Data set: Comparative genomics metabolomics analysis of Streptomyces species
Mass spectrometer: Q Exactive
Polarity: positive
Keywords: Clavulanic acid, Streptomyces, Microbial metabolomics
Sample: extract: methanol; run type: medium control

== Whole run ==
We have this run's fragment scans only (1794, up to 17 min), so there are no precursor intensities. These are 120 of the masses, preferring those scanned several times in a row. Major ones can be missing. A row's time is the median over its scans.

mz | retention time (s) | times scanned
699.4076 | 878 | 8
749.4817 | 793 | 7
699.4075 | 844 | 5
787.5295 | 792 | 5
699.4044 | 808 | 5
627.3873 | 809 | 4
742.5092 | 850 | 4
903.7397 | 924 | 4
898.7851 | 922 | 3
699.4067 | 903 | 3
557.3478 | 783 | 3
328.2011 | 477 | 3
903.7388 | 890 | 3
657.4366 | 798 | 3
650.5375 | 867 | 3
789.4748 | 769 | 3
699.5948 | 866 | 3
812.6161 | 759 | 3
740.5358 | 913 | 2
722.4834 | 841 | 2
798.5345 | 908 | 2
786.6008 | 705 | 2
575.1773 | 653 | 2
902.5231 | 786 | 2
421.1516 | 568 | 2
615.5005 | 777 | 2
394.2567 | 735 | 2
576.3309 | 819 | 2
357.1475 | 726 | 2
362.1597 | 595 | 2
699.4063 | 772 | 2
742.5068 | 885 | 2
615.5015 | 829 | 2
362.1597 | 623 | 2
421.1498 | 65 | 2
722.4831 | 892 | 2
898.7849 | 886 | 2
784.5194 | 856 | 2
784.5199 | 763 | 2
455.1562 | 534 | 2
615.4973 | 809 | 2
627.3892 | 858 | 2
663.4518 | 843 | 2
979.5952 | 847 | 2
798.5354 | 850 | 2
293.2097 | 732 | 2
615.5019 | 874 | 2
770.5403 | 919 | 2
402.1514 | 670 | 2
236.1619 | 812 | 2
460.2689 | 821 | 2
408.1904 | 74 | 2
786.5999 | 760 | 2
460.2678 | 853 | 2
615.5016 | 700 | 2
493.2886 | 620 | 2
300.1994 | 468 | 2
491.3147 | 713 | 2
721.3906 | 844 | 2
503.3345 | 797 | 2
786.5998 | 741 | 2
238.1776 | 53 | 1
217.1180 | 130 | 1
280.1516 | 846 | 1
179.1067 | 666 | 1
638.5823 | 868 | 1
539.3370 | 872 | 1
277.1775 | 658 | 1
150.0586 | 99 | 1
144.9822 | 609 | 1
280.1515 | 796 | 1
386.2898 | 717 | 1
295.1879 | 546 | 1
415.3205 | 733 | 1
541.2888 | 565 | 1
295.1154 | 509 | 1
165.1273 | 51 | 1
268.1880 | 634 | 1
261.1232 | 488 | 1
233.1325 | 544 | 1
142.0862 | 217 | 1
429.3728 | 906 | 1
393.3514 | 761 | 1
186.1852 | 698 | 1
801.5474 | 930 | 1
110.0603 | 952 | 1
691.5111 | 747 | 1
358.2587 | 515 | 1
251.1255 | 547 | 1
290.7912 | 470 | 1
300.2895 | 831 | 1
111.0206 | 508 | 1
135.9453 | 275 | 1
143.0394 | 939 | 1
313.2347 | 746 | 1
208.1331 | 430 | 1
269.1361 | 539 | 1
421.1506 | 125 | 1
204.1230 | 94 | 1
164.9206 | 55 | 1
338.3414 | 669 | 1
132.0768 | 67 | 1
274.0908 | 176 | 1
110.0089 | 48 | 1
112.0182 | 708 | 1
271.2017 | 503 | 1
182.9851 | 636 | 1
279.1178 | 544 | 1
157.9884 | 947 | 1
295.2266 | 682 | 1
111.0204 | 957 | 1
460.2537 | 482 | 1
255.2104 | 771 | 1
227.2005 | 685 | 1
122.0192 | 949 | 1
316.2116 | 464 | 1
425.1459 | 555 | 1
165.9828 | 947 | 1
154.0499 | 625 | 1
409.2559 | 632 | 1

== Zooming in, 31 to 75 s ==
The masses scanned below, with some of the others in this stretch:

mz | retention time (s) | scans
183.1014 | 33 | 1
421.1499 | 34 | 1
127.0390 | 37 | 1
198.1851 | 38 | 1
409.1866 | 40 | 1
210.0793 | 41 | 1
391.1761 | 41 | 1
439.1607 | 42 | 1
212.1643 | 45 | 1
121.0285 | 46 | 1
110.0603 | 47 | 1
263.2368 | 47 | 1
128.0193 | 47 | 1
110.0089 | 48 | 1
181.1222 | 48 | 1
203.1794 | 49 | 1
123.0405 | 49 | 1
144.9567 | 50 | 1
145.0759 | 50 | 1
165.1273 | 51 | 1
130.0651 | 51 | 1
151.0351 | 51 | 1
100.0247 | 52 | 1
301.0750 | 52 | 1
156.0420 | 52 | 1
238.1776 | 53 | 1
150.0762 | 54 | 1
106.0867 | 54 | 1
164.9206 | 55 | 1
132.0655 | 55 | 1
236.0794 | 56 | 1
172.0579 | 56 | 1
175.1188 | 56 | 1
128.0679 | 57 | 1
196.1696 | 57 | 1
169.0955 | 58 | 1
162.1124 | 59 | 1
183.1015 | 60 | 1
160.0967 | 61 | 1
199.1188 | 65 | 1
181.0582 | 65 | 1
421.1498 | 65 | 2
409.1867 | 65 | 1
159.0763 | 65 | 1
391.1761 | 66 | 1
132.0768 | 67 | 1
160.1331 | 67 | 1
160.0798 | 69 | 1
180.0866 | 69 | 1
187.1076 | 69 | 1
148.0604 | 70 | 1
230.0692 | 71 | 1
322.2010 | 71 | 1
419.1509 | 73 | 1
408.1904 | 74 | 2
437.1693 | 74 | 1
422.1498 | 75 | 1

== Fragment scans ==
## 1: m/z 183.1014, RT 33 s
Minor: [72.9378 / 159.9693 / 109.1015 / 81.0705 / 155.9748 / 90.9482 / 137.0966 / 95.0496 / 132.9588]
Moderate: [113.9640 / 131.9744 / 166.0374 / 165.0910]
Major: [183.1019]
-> C10H15O3+; most likely C10H14O3 as [M+H]+. No structure assigned.

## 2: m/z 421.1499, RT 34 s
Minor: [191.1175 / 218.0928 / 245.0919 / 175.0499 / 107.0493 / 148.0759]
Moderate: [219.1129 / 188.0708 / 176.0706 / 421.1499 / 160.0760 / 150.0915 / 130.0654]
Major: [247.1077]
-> C22H21N4O5+; most likely C22H20N4O5 as [M+H]+. No structure assigned. Class: Carboxylic acids and derivatives.
Structure candidates, most likely first: CN1C(=O)C(Cc2c[nH]c3cccc([N+](=O)[O-])c23)N(C)C(=O)C1=Cc1cccc(O)c1 as [M+H]+ (in silico): 19% | Thaxtomin A, CN1C(=O)C(O)(Cc2cccc(O)c2)N(C)C(=O)C1Cc1c[nH]c2cccc([N+](=O)[O-])c12 as [M+H-H2O]+: 6% | not listed: 75%
Peak assignments: 421.1499 C22H21N4O5+ (precursor) | 247.1077 C13H15N2O3+ (loss of C9H6N2O2) | 245.0919 C13H13N2O3+ (loss of C9H8N2O2) | 219.1129 C12H15N2O2+ | 218.0928 C11H12N3O2+ | 191.1175 C11H15N2O+ | 188.0708 C11H10NO2+ | 176.0706 C10H10NO2+ | 175.0499 C9H7N2O2+ | 160.0760 C10H10NO+ | 150.0915 C9H12NO+ | 130.0654 C9H8N+ | 107.0493 C7H7O+

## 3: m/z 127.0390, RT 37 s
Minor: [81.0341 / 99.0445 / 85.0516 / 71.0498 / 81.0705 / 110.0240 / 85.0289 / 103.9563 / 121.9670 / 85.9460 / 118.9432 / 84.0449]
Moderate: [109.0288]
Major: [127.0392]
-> The ion is C6H7O3+. This scan alone may not settle the call.
Peak assignments: 127.0392 C6H7O3+ (precursor) | 109.0288 C6H5O2+ (loss of H2O) | 99.0445 C5H7O2+ (loss of CO) | 85.0289 C4H5O2+ (loss of C2H2O) | 81.0341 C5H5O+ (loss of CH2O2) | 71.0498 C4H7O+ (loss of C2O2)

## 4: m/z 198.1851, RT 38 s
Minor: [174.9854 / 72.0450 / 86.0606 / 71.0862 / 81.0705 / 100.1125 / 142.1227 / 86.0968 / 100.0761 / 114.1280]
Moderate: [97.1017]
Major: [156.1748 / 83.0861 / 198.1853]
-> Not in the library, but it fragments like a known compound (CCCC1CCC2C(CCC(O)C2C)N1) offset by -14.0157 = -CH2. Likely C12H23NO, observed as [M+H]+. Suggests one CH2 fewer (demethylated form or lower homolog). Treat the relationship as a lead only.
Peak assignments: 198.1853 C12H24NO+ (precursor) | 156.1748 C10H22N+ (loss of C2H2O) | 142.1227 C8H16NO+ (loss of C4H8) | 114.1280 C7H16N+ (loss of C5H8O) | 100.1125 C6H14N+ (loss of C6H10O) | 100.0761 C5H10NO+ (loss of C7H14) | 97.1017 C7H13+ (loss of C5H11NO) | 86.0968 C5H12N+ (loss of C7H12O) | 86.0606 C4H8NO+ (loss of C8H16) | 83.0861 C6H11+ (loss of C6H13NO) | 81.0705 C6H9+ (loss of C6H15NO) | 72.0450 C3H6NO+ (loss of C9H18) | 71.0862 C5H11+ (loss of C7H13NO)

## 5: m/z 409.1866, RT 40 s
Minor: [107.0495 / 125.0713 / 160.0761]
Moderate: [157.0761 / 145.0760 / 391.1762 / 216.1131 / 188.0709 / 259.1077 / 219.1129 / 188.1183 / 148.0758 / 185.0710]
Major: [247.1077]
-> C22H25N4O4+; most likely C22H24N4O4 as [M+H]+. No structure assigned. Class: Carboxylic acids and derivatives.
Structure candidates for C22H24N4O4 [M+H]+, most likely first: CN1C(=O)C(O)(Cc2ccc(O)cc2)N(C)C(=O)C1Cc1c[nH]c2cccc(N)c12 (in silico): 9% | CN1C(=O)C(O)(Cc2cccc(O)c2)N(C)C(=O)C1Cc1c[nH]c2cccc(N)c12 (in silico): 3% | not listed: 88%
Peak assignments: 391.1762 C22H23N4O3+ (loss of H2O) | 259.1077 C14H15N2O3+ (loss of C8H10N2O) | 247.1077 C13H15N2O3+ (loss of C9H10N2O) | 219.1129 C12H15N2O2+ (loss of C10H10N2O2) | 216.1131 C12H14N3O+ (loss of C10H11NO3) | 188.1183 C11H14N3+ | 188.0709 C11H10NO2+ | 185.0710 C11H9N2O+ | 160.0761 C10H10NO+ | 157.0761 C10H9N2+ | 148.0758 C9H10NO+ | 145.0760 C9H9N2+ | 125.0713 C6H9N2O+ | 107.0495 C7H7O+

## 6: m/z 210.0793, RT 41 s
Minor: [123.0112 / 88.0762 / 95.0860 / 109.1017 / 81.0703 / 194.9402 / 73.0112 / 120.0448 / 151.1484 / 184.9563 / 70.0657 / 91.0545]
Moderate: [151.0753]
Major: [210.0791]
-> Tentative composition C7H16NO4S+.
Peak assignments: 210.0791 C7H16NO4S+ (precursor) | 123.0112 C3H7O3S+ (loss of C4H9NO) | 120.0448 C7H6NO+ | 95.0860 C7H11+ | 91.0545 C7H7+ | 88.0762 C4H10NO+ (loss of C3H6O3S) | 81.0703 C6H9+ | 73.0112 C3H5S+ (loss of C4H11NO4) | 70.0657 C4H8N+ (loss of C3H8O4S)

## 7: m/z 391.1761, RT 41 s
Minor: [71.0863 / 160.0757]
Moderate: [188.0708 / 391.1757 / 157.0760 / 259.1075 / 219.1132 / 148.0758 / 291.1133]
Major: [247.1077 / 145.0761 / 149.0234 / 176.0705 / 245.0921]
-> Tentative composition C22H23N4O3+.
Peak assignments: 391.1757 C22H23N4O3+ (precursor) | 291.1133 C18H15N2O2+ (loss of C4H8N2O) | 259.1075 C14H15N2O3+ (loss of C8H8N2) | 247.1077 C13H15N2O3+ (loss of C9H8N2) | 245.0921 C13H13N2O3+ (loss of C9H10N2) | 219.1132 C12H15N2O2+ (loss of C10H8N2O) | 188.0708 C11H10NO2+ | 176.0705 C10H10NO2+ | 160.0757 C10H10NO+ | 157.0760 C10H9N2+ | 149.0234 C8H5O3+ | 148.0758 C9H10NO+ | 145.0761 C9H9N2+ | 71.0863 C5H11+

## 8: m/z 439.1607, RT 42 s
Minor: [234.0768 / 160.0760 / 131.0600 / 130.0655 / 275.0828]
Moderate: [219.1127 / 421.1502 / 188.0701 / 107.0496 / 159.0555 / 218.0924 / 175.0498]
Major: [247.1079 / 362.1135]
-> Tentatively O-thaxtomin A, CN1C(=O)C(O)(Cc2ccccc2O)N(C)C(=O)C1Cc1c[nH]c2cccc([N+](=O)[O-])c12 or a related isomer (C22H22N4O6, [M+H]+). Class: Carboxylic acids and derivatives.
Peak assignments: 362.1135 C20H16N3O4+ (loss of C2H7NO2) | 275.0828 C17H11N2O2+ (loss of C5H12N2O4) | 247.1079 C13H15N2O3+ (loss of C9H8N2O3) | 234.0768 C12H12NO4+ | 219.1127 C12H15N2O2+ | 218.0924 C11H12N3O2+ | 188.0701 C11H10NO2+ | 175.0498 C9H7N2O2+ | 160.0760 C10H10NO+ | 159.0555 C9H7N2O+ | 131.0600 C8H7N2+ | 130.0655 C9H8N+ | 107.0496 C7H7O+

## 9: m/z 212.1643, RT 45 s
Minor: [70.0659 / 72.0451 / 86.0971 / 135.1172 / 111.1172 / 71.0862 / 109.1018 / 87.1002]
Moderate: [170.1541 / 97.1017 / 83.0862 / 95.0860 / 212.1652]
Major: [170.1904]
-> Tentative composition C12H22NO2+.
Peak assignments: 212.1652 C12H22NO2+ (precursor) | 170.1541 C10H20NO+ (loss of C2H2O) | 135.1172 C10H15+ (loss of C2H7NO2) | 111.1172 C8H15+ (loss of C4H7NO2) | 109.1018 C8H13+ (loss of C4H9NO2) | 97.1017 C7H13+ (loss of C5H9NO2) | 95.0860 C7H11+ (loss of C5H11NO2) | 86.0971 C5H12N+ (loss of C7H10O2) | 83.0862 C6H11+ (loss of C6H11NO2) | 72.0451 C3H6NO+ (loss of C9H16O) | 71.0862 C5H11+ (loss of C7H11NO2) | 70.0659 C4H8N+ (loss of C8H14O2)

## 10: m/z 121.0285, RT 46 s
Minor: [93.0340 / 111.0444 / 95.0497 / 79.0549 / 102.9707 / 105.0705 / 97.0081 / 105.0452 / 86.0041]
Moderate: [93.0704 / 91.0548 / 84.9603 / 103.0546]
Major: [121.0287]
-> The ion is C7H5O2+.

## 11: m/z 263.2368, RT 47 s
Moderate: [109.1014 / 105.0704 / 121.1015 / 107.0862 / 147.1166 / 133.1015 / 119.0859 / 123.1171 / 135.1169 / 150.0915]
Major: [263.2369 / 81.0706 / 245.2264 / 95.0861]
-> C18H31O+; most likely C18H32O2 as [M+H-H2O]+. No structure assigned. Class: Fatty Acyls.
Peak assignments: 263.2369 C18H31O+ (precursor) | 245.2264 C18H29+ (loss of H2O) | 147.1166 C11H15+ (loss of C7H16O) | 135.1169 C10H15+ (loss of C8H16O) | 133.1015 C10H13+ (loss of C8H18O) | 123.1171 C9H15+ (loss of C9H16O) | 121.1015 C9H13+ (loss of C9H18O) | 119.0859 C9H11+ (loss of C9H20O) | 109.1014 C8H13+ (loss of C10H18O) | 107.0862 C8H11+ (loss of C10H20O) | 105.0704 C8H9+ (loss of C10H22O) | 95.0861 C7H11+ (loss of C11H20O) | 81.0706 C6H9+ (loss of C12H22O)

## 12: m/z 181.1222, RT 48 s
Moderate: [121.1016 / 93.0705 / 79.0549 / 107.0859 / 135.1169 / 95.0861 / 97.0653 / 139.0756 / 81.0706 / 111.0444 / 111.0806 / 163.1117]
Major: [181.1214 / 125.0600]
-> C11H17O2+; most likely C11H16O2 as [M+H]+. No structure assigned.
Peak assignments: 181.1214 C11H17O2+ (precursor) | 163.1117 C11H15O+ (loss of H2O) | 139.0756 C8H11O2+ (loss of C3H6) | 135.1169 C10H15+ (loss of CH2O2) | 125.0600 C7H9O2+ (loss of C4H8) | 121.1016 C9H13+ (loss of C2H4O2) | 111.0806 C7H11O+ (loss of C4H6O) | 111.0444 C6H7O2+ (loss of C5H10) | 107.0859 C8H11+ (loss of C3H6O2) | 97.0653 C6H9O+ (loss of C5H8O) | 95.0861 C7H11+ (loss of C4H6O2) | 93.0705 C7H9+ (loss of C4H8O2) | 81.0706 C6H9+ (loss of C5H8O2) | 79.0549 C6H7+ (loss of C5H10O2)

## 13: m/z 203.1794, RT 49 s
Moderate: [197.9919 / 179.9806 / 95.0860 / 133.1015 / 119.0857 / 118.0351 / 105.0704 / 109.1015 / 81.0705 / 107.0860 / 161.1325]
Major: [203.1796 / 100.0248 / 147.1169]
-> The ion is C15H23+.
Peak assignments: 203.1796 C15H23+ (precursor) | 161.1325 C12H17+ (loss of C3H6) | 147.1169 C11H15+ (loss of C4H8) | 133.1015 C10H13+ (loss of C5H10) | 119.0857 C9H11+ (loss of C6H12) | 109.1015 C8H13+ (loss of C7H10) | 107.0860 C8H11+ (loss of C7H12) | 105.0704 C8H9+ (loss of C7H14) | 95.0860 C7H11+ (loss of C8H12) | 81.0705 C6H9+ (loss of C9H14)

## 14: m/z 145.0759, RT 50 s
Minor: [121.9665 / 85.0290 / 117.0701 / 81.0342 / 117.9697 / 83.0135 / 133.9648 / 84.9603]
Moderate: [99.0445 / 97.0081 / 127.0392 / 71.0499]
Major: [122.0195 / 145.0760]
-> Low-mass fragments fit 117.0701 C9H9+, 85.0290 C4H5O2+.

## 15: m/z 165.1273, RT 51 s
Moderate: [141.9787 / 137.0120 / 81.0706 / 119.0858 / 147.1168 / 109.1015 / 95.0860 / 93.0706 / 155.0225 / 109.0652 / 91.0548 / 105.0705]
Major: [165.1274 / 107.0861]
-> The ion is C11H17O+.
Peak assignments: 165.1274 C11H17O+ (precursor) | 147.1168 C11H15+ (loss of H2O) | 119.0858 C9H11+ (loss of C2H6O) | 109.1015 C8H13+ (loss of C3H4O) | 109.0652 C7H9O+ (loss of C4H8) | 107.0861 C8H11+ (loss of C3H6O) | 105.0705 C8H9+ (loss of C3H8O) | 95.0860 C7H11+ (loss of C4H6O) | 93.0706 C7H9+ (loss of C4H8O) | 91.0548 C7H7+ (loss of C4H10O) | 81.0706 C6H9+ (loss of C5H8O)

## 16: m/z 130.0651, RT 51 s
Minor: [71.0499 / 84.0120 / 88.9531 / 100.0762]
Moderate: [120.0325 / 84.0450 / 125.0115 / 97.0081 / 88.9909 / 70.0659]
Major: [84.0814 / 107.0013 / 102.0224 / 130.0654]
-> Tentative composition C9H8N+. This spectrum alone may not be enough to confirm it. Much of the strong signal is not assigned to this ion.

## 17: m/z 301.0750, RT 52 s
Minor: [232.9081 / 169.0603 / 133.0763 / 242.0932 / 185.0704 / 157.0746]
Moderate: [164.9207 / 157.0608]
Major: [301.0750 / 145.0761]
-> Low-mass fragments fit 145.0761 C9H9N2+, 133.0763 C8H9N2+.

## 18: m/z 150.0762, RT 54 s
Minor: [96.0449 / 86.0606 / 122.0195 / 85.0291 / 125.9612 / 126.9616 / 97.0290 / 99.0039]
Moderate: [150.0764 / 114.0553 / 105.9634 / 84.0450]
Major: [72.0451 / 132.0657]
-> C5H12NO4+; most likely C5H11NO4 as [M+H]+. No structure assigned.
Structure candidates for C5H11NO4 [M+H]+, most likely first: 3-amino-5-(hydroxymethyl)oxolane-2,4-diol, NC1C(O)OC(CO)C1O: 16% | 4-amino-4-deoxy-arabinopyranose, NC1COC(O)C(O)C1O: 10% | 3-amino-2,4,5-trihydroxypentanal, NC(C(O)C=O)C(O)CO: 10% | 2-amino-3,4,5-trihydroxypentanal, NC(C=O)C(O)C(O)CO: 6% | 5-iminopentane-1,2,3,4-tetrol, N=CC(O)C(O)C(O)CO: 4% | not listed: 54%
Peak assignments: 150.0764 C5H12NO4+ (precursor) | 132.0657 C5H10NO3+ (loss of H2O) | 114.0553 C5H8NO2+ (loss of 2 H2O) | 96.0449 C5H6NO+ (loss of 3 H2O) | 86.0606 C4H8NO+ (loss of CH2O2 + H2O) | 85.0291 C4H5O2+ | 84.0450 C4H6NO+ | 72.0451 C3H6NO+ (loss of C2H6O3)

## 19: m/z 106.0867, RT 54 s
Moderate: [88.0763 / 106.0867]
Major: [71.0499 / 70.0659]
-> C4H12NO2+; most likely C4H11NO2 as [M+H]+. No structure assigned.
Structure candidates for C4H11NO2 [M+H]+, most likely first: 2-aminobutane-1,4-diol, NC(CO)CCO: 21% | not listed: 79%
Peak assignments: 106.0867 C4H12NO2+ (precursor) | 88.0763 C4H10NO+ (loss of H2O) | 71.0499 C4H7O+ (loss of H2O + NH3) | 70.0659 C4H8N+ (loss of 2 H2O)

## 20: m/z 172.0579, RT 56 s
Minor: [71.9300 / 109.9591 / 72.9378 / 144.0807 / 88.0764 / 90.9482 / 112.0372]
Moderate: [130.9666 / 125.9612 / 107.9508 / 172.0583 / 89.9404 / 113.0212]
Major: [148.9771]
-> Elutes with scan 18, and together they fit one molecule, C5H11NO4, as [M+H]+ there and [M+Na]+ here. So this ion is probably C5H11NNaO4+.

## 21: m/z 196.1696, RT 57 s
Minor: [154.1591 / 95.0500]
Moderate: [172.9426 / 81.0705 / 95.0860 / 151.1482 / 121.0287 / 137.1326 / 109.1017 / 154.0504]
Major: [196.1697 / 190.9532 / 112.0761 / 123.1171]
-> Tentative composition C12H22NO+.
Peak assignments: 196.1697 C12H22NO+ (precursor) | 154.1591 C10H20N+ (loss of C2H2O) | 151.1482 C11H19+ (loss of CH3NO) | 137.1326 C10H17+ (loss of C2H5NO) | 123.1171 C9H15+ (loss of C3H7NO) | 112.0761 C6H10NO+ (loss of C6H12) | 109.1017 C8H13+ (loss of C4H9NO) | 95.0860 C7H11+ (loss of C5H11NO) | 95.0500 C6H7O+ (loss of C6H15N) | 81.0705 C6H9+ (loss of C6H13NO)

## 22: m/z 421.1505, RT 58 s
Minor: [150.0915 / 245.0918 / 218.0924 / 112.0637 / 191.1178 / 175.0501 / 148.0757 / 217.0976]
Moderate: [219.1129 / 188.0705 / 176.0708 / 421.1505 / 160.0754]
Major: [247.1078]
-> C22H21N4O5+; most likely C22H20N4O5 as [M+H]+. No structure assigned. Class: Carboxylic acids and derivatives.
Structure candidates, most likely first: CN1C(=O)C(Cc2c[nH]c3cccc([N+](=O)[O-])c23)N(C)C(=O)C1=Cc1cccc(O)c1 as [M+H]+ (in silico): 19% | Thaxtomin A, CN1C(=O)C(O)(Cc2cccc(O)c2)N(C)C(=O)C1Cc1c[nH]c2cccc([N+](=O)[O-])c12 as [M+H-H2O]+: 6% | not listed: 75%
Peak assignments: 421.1505 C22H21N4O5+ (precursor) | 247.1078 C13H15N2O3+ (loss of C9H6N2O2) | 245.0918 C13H13N2O3+ (loss of C9H8N2O2) | 219.1129 C12H15N2O2+ | 218.0924 C11H12N3O2+ | 217.0976 C12H13N2O2+ | 191.1178 C11H15N2O+ | 188.0705 C11H10NO2+ | 176.0708 C10H10NO2+ | 175.0501 C9H7N2O2+ | 160.0754 C10H10NO+ | 150.0915 C9H12NO+ | 148.0757 C9H10NO+

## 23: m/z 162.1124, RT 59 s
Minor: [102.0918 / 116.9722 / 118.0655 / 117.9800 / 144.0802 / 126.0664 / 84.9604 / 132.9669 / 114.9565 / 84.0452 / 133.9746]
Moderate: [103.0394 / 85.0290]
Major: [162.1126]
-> The ion is C7H16NO3+.
Peak assignments: 162.1126 C7H16NO3+ (precursor) | 103.0394 C4H7O3+ (loss of C3H9N) | 102.0918 C5H12NO+ (loss of C2H4O2) | 85.0290 C4H5O2+

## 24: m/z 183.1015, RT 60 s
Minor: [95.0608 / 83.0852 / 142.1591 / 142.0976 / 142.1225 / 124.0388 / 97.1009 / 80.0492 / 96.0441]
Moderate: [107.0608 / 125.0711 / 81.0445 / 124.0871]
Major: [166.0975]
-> Low-mass fragments fit 166.0975 C8H12N3O+, 142.0976 C6H12N3O+, 125.0711 C6H9N2O+, 124.0871 C6H10N3+, 107.0608 C6H7N2+.

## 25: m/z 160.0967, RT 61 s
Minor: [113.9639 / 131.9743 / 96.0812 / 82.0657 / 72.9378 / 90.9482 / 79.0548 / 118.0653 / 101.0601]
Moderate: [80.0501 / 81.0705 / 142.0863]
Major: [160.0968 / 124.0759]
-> C7H14NO3+; most likely C7H13NO3 as [M+H]+. No structure assigned.
Peak assignments: 160.0968 C7H14NO3+ (precursor) | 142.0863 C7H12NO2+ (loss of H2O) | 124.0759 C7H10NO+ (loss of 2 H2O) | 96.0812 C6H10N+ (loss of CH2O2 + H2O) | 82.0657 C5H8N+ (loss of C2H6O3) | 81.0705 C6H9+ (loss of CH5NO3) | 80.0501 C5H6N+

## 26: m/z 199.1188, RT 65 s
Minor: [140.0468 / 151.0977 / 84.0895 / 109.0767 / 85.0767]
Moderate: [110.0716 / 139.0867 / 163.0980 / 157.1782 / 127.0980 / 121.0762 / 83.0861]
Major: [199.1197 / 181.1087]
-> The ion is C8H15N4O2+.
Peak assignments: 199.1197 C8H15N4O2+ (precursor) | 181.1087 C8H13N4O+ (loss of H2O) | 163.0980 C8H11N4+ (loss of 2 H2O) | 151.0977 C7H11N4+ (loss of CH4O2) | 139.0867 C7H11N2O+ (loss of CH4N2O) | 127.0980 C5H11N4+ (loss of C3H4O2) | 121.0762 C7H9N2+ (loss of CH6N2O2) | 110.0716 C5H8N3+ (loss of C3H7NO2) | 109.0767 C6H9N2+ (loss of C2H6N2O2) | 85.0767 C4H9N2+ (loss of C4H6N2O2) | 83.0861 C6H11+ (loss of C2H4N4O2)

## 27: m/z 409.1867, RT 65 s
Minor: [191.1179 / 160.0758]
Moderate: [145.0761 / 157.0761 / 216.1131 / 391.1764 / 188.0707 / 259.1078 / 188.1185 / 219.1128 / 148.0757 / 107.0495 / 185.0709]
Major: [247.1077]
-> C22H25N4O4+; most likely C22H24N4O4 as [M+H]+. No structure assigned. Class: Carboxylic acids and derivatives.
Structure candidates for C22H24N4O4 [M+H]+, most likely first: CN1C(=O)C(O)(Cc2ccc(O)cc2)N(C)C(=O)C1Cc1c[nH]c2cccc(N)c12 (in silico): 9% | CN1C(=O)C(O)(Cc2cccc(O)c2)N(C)C(=O)C1Cc1c[nH]c2cccc(N)c12 (in silico): 3% | not listed: 88%
Peak assignments: 391.1764 C22H23N4O3+ (loss of H2O) | 259.1078 C14H15N2O3+ (loss of C8H10N2O) | 247.1077 C13H15N2O3+ (loss of C9H10N2O) | 219.1128 C12H15N2O2+ (loss of C10H10N2O2) | 216.1131 C12H14N3O+ (loss of C10H11NO3) | 191.1179 C11H15N2O+ | 188.1185 C11H14N3+ | 188.0707 C11H10NO2+ | 185.0709 C11H9N2O+ | 160.0758 C10H10NO+ | 157.0761 C10H9N2+ | 148.0757 C9H10NO+ | 145.0761 C9H9N2+ | 107.0495 C7H7O+

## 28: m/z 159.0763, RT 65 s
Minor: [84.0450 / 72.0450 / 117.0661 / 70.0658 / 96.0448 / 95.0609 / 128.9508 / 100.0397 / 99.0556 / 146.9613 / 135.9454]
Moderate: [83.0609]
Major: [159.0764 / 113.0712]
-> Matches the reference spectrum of 5-hydroxyectoine. Formula C6H10N2O3, ion [M+H]+, structure C1(O)CNC(C)=NC1C(=O)O. Class: Organic acids and derivatives > Carboxylic acids and derivatives.
Peak assignments: 159.0764 C6H11N2O3+ (precursor) | 117.0661 C4H9N2O2+ (loss of C2H2O) | 113.0712 C5H9N2O+ (loss of CH2O2) | 100.0397 C4H6NO2+ (loss of C2H5NO) | 99.0556 C4H7N2O+ (loss of C2H4O2) | 96.0448 C5H6NO+ (loss of CH5NO2) | 95.0609 C5H7N2+ (loss of CH2O2 + H2O) | 84.0450 C4H6NO+ (loss of C2H5NO2) | 83.0609 C4H7N2+ (loss of C2H4O3) | 72.0450 C3H6NO+ (loss of C3H5NO2)

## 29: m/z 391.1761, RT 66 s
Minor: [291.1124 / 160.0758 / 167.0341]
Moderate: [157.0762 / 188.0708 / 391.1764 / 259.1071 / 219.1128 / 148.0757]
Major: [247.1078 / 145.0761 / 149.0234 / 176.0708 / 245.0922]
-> Tentative composition C22H23N4O3+.
Peak assignments: 391.1764 C22H23N4O3+ (precursor) | 247.1078 C13H15N2O3+ (loss of C9H8N2) | 245.0922 C13H13N2O3+ (loss of C9H10N2) | 219.1128 C12H15N2O2+ (loss of C10H8N2O) | 188.0708 C11H10NO2+ | 176.0708 C10H10NO2+ | 160.0758 C10H10NO+ | 157.0762 C10H9N2+ | 149.0234 C8H5O3+ | 148.0757 C9H10NO+ | 145.0761 C9H9N2+

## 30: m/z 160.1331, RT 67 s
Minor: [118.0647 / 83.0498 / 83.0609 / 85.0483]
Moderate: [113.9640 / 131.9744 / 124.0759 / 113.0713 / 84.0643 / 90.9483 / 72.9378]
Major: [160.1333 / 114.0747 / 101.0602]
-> Tentative composition C8H18NO2+.

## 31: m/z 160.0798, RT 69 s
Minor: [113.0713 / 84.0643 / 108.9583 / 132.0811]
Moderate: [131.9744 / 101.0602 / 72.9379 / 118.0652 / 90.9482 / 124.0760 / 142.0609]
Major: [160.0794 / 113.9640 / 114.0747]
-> Tentative composition C6H11N2O3+. What was isolated is the M+1 isotope of that ion.

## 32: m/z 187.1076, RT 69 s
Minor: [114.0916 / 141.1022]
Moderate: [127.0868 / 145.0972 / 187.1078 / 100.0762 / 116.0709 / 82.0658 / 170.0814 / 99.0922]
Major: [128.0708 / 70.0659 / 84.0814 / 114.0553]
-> The ion is C8H15N2O3+. Class: Carboxylic acids and derivatives.
Peak assignments: 187.1078 C8H15N2O3+ (precursor) | 170.0814 C8H12NO3+ (loss of NH3) | 145.0972 C6H13N2O2+ (loss of C2H2O) | 141.1022 C7H13N2O+ (loss of CH2O2) | 128.0708 C6H10NO2+ (loss of C2H5NO) | 127.0868 C6H11N2O+ (loss of C2H4O2) | 116.0709 C5H10NO2+ (loss of C3H5NO) | 114.0916 C6H12NO+ (loss of C2H3NO2) | 114.0553 C5H8NO2+ (loss of C3H7NO) | 100.0762 C5H10NO+ (loss of C3H5NO2) | 99.0922 C5H11N2+ (loss of C3H4O3) | 84.0814 C5H10N+ (loss of C3H5NO3) | 82.0658 C5H8N+ (loss of C3H7NO3) | 70.0659 C4H8N+ (loss of C4H7NO3)

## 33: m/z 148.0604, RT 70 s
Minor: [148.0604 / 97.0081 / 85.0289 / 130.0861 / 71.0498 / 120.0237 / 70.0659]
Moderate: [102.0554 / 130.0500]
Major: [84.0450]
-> Best structure, with high confidence: glutamic acid, NC(CCC(=O)O)C(=O)O (C5H9NO4, [M+H]+). Class: Carboxylic acids and derivatives.
Structure candidates for C5H9NO4 [M+H]+, most likely first: glutamic acid, NC(CCC(=O)O)C(=O)O: 93% | not listed: 7%
Peak assignments: 148.0604 C5H10NO4+ (precursor) | 130.0500 C5H8NO3+ (loss of H2O) | 102.0554 C4H8NO2+ (loss of CH2O2) | 84.0450 C4H6NO+ (loss of CH2O2 + H2O)

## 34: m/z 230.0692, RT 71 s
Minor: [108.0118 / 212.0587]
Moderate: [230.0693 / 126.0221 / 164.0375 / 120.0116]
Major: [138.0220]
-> [M+H]+, C6H15NO6S, S(=O)(=O)(O)CCNC(CO)(CO)CO, TES [level 2]. Belongs to Organic sulfonic acids and derivatives.
Peak assignments: 230.0693 C6H16NO6S+ (precursor) | 212.0587 C6H14NO5S+ (loss of H2O) | 164.0375 C5H10NO3S+ | 138.0220 C3H8NO3S+ (loss of C3H8O3) | 126.0221 C2H8NO3S+ (loss of C4H8O3) | 120.0116 C3H6NO2S+ | 108.0118 C2H6NO2S+ (loss of C4H10O4)

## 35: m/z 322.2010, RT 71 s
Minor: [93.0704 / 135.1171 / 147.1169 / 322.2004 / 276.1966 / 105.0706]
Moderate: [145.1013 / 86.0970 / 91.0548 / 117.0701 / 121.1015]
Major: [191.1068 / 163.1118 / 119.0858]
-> Tentatively CFA-L-isoleucine, CCC1C=C(C(=O)NC(C(=O)O)C(C)CC)C2CCC(=O)C2C1 or a related isomer (C18H27NO4, [M+H]+). Class: Carboxylic acids and derivatives.
Peak assignments: 322.2004 C18H28NO4+ (precursor) | 276.1966 C17H26NO2+ (loss of CH2O2) | 191.1068 C12H15O2+ (loss of C6H13NO2) | 163.1118 C11H15O+ (loss of C7H13NO3) | 147.1169 C11H15+ (loss of C7H13NO4) | 145.1013 C11H13+ (loss of C7H15NO4) | 135.1171 C10H15+ (loss of C8H13NO4) | 121.1015 C9H13+ | 119.0858 C9H11+ | 117.0701 C9H9+ | 105.0706 C8H9+ | 93.0704 C7H9+ | 91.0548 C7H7+ | 86.0970 C5H12N+

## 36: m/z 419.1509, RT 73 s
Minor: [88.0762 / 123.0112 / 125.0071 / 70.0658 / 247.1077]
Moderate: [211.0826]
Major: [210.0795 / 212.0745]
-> The ion is C14H31N2O8S2+. Class: Oxazinanes.
Peak assignments: 212.0745 C10H14NO2S+ | 210.0795 C7H16NO4S+ | 88.0762 C4H10NO+

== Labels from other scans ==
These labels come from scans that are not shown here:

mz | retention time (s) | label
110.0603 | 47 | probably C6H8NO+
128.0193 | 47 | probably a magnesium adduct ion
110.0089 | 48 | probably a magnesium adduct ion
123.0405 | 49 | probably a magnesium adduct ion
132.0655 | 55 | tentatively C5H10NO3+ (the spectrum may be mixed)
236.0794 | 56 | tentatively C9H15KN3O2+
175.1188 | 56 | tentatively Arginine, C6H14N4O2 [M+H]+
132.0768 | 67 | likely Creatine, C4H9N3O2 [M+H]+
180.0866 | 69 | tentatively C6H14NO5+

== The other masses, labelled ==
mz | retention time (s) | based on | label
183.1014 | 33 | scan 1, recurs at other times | probably C10H14O3 [M+H]+ (perhaps background, or a peak's tail)
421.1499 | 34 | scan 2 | probably C22H20N4O5 [M+H]+
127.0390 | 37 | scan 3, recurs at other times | probably C6H7O3+ (perhaps background, or a peak's tail)
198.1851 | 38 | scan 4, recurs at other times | probably C12H23NO [M+H]+ (perhaps background, or a peak's tail)
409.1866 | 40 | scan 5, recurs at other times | probably C22H24N4O4 [M+H]+ (perhaps background, or a peak's tail)
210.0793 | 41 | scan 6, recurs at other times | tentatively C7H16NO4S+ (perhaps background, or a peak's tail)
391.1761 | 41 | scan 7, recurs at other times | tentatively C22H23N4O3+ (perhaps background, or a peak's tail)
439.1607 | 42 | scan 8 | tentatively O-thaxtomin A or an isomer, C22H22N4O6 [M+H]+
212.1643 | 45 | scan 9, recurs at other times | tentatively C12H22NO2+ (perhaps background, or a peak's tail)
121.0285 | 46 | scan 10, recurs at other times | probably C7H5O2+ (perhaps background, or a peak's tail)
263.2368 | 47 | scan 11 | probably C18H32O2 [M+H-H2O]+
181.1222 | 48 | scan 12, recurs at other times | probably C11H16O2 [M+H]+ (perhaps background, or a peak's tail)
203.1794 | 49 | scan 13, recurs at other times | C15H23+ (perhaps background, or a peak's tail)
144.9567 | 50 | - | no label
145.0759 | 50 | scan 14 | no label
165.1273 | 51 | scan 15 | C11H17O+
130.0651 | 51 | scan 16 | tentatively C9H8N+ (the spectrum may be mixed)
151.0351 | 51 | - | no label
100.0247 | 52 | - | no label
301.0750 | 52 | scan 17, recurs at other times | no label (perhaps background, or a peak's tail)
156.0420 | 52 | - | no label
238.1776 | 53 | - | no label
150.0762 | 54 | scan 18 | probably C5H11NO4 [M+H]+
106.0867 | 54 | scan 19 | probably C4H11NO2 [M+H]+
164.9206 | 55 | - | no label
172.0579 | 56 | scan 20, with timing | probably [M+Na]+ of the molecule that gives 150.0762 (C5H11NO4)
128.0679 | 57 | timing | probably [M+Na]+ of the molecule that gives 106.0867 (C4H11NO2)
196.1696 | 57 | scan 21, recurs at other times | tentatively C12H22NO+ (perhaps background, or a peak's tail)
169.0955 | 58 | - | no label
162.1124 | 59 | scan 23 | C7H16NO3+
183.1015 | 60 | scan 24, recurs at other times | no label (perhaps background, or a peak's tail)
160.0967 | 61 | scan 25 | probably C7H13NO3 [M+H]+
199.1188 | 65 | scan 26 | C8H15N4O2+
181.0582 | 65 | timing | probably [M+Na]+ of the molecule that gives 159.0763 (putatively 5-hydroxyectoine)
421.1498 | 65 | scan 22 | probably C22H20N4O5 [M+H]+
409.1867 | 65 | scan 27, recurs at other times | probably C22H24N4O4 [M+H]+ (perhaps background, or a peak's tail)
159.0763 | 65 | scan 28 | putatively 5-hydroxyectoine, C6H10N2O3 [M+H]+
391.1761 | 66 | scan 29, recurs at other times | tentatively C22H23N4O3+ (perhaps background, or a peak's tail)
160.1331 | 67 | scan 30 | tentatively C8H18NO2+
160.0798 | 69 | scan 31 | perhaps an isotope peak of C6H11N2O3+
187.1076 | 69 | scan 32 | C8H15N2O3+
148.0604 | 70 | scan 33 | glutamic acid, C5H9NO4 [M+H]+
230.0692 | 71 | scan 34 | putatively TES, C6H15NO6S [M+H]+, usually a lab contaminant
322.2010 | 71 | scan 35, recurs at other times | tentatively CFA-L-isoleucine or an isomer, C18H27NO4 [M+H]+ (perhaps background, or a peak's tail)
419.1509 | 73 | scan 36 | C14H31N2O8S2+
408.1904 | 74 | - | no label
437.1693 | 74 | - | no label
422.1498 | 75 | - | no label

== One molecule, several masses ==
- At 54 s, 2 masses probably come from one molecule, C5H11NO4: 150.0762 [M+H]+ and 172.0579 [M+Na]+.
- At 54 s, 2 masses probably come from one molecule, C4H11NO2: 106.0867 [M+H]+ and 128.0679 [M+Na]+.
- At 65 s, 2 masses probably come from one molecule, putatively 5-hydroxyectoine (C6H10N2O3): 159.0763 [M+H]+ and 181.0582 [M+Na]+.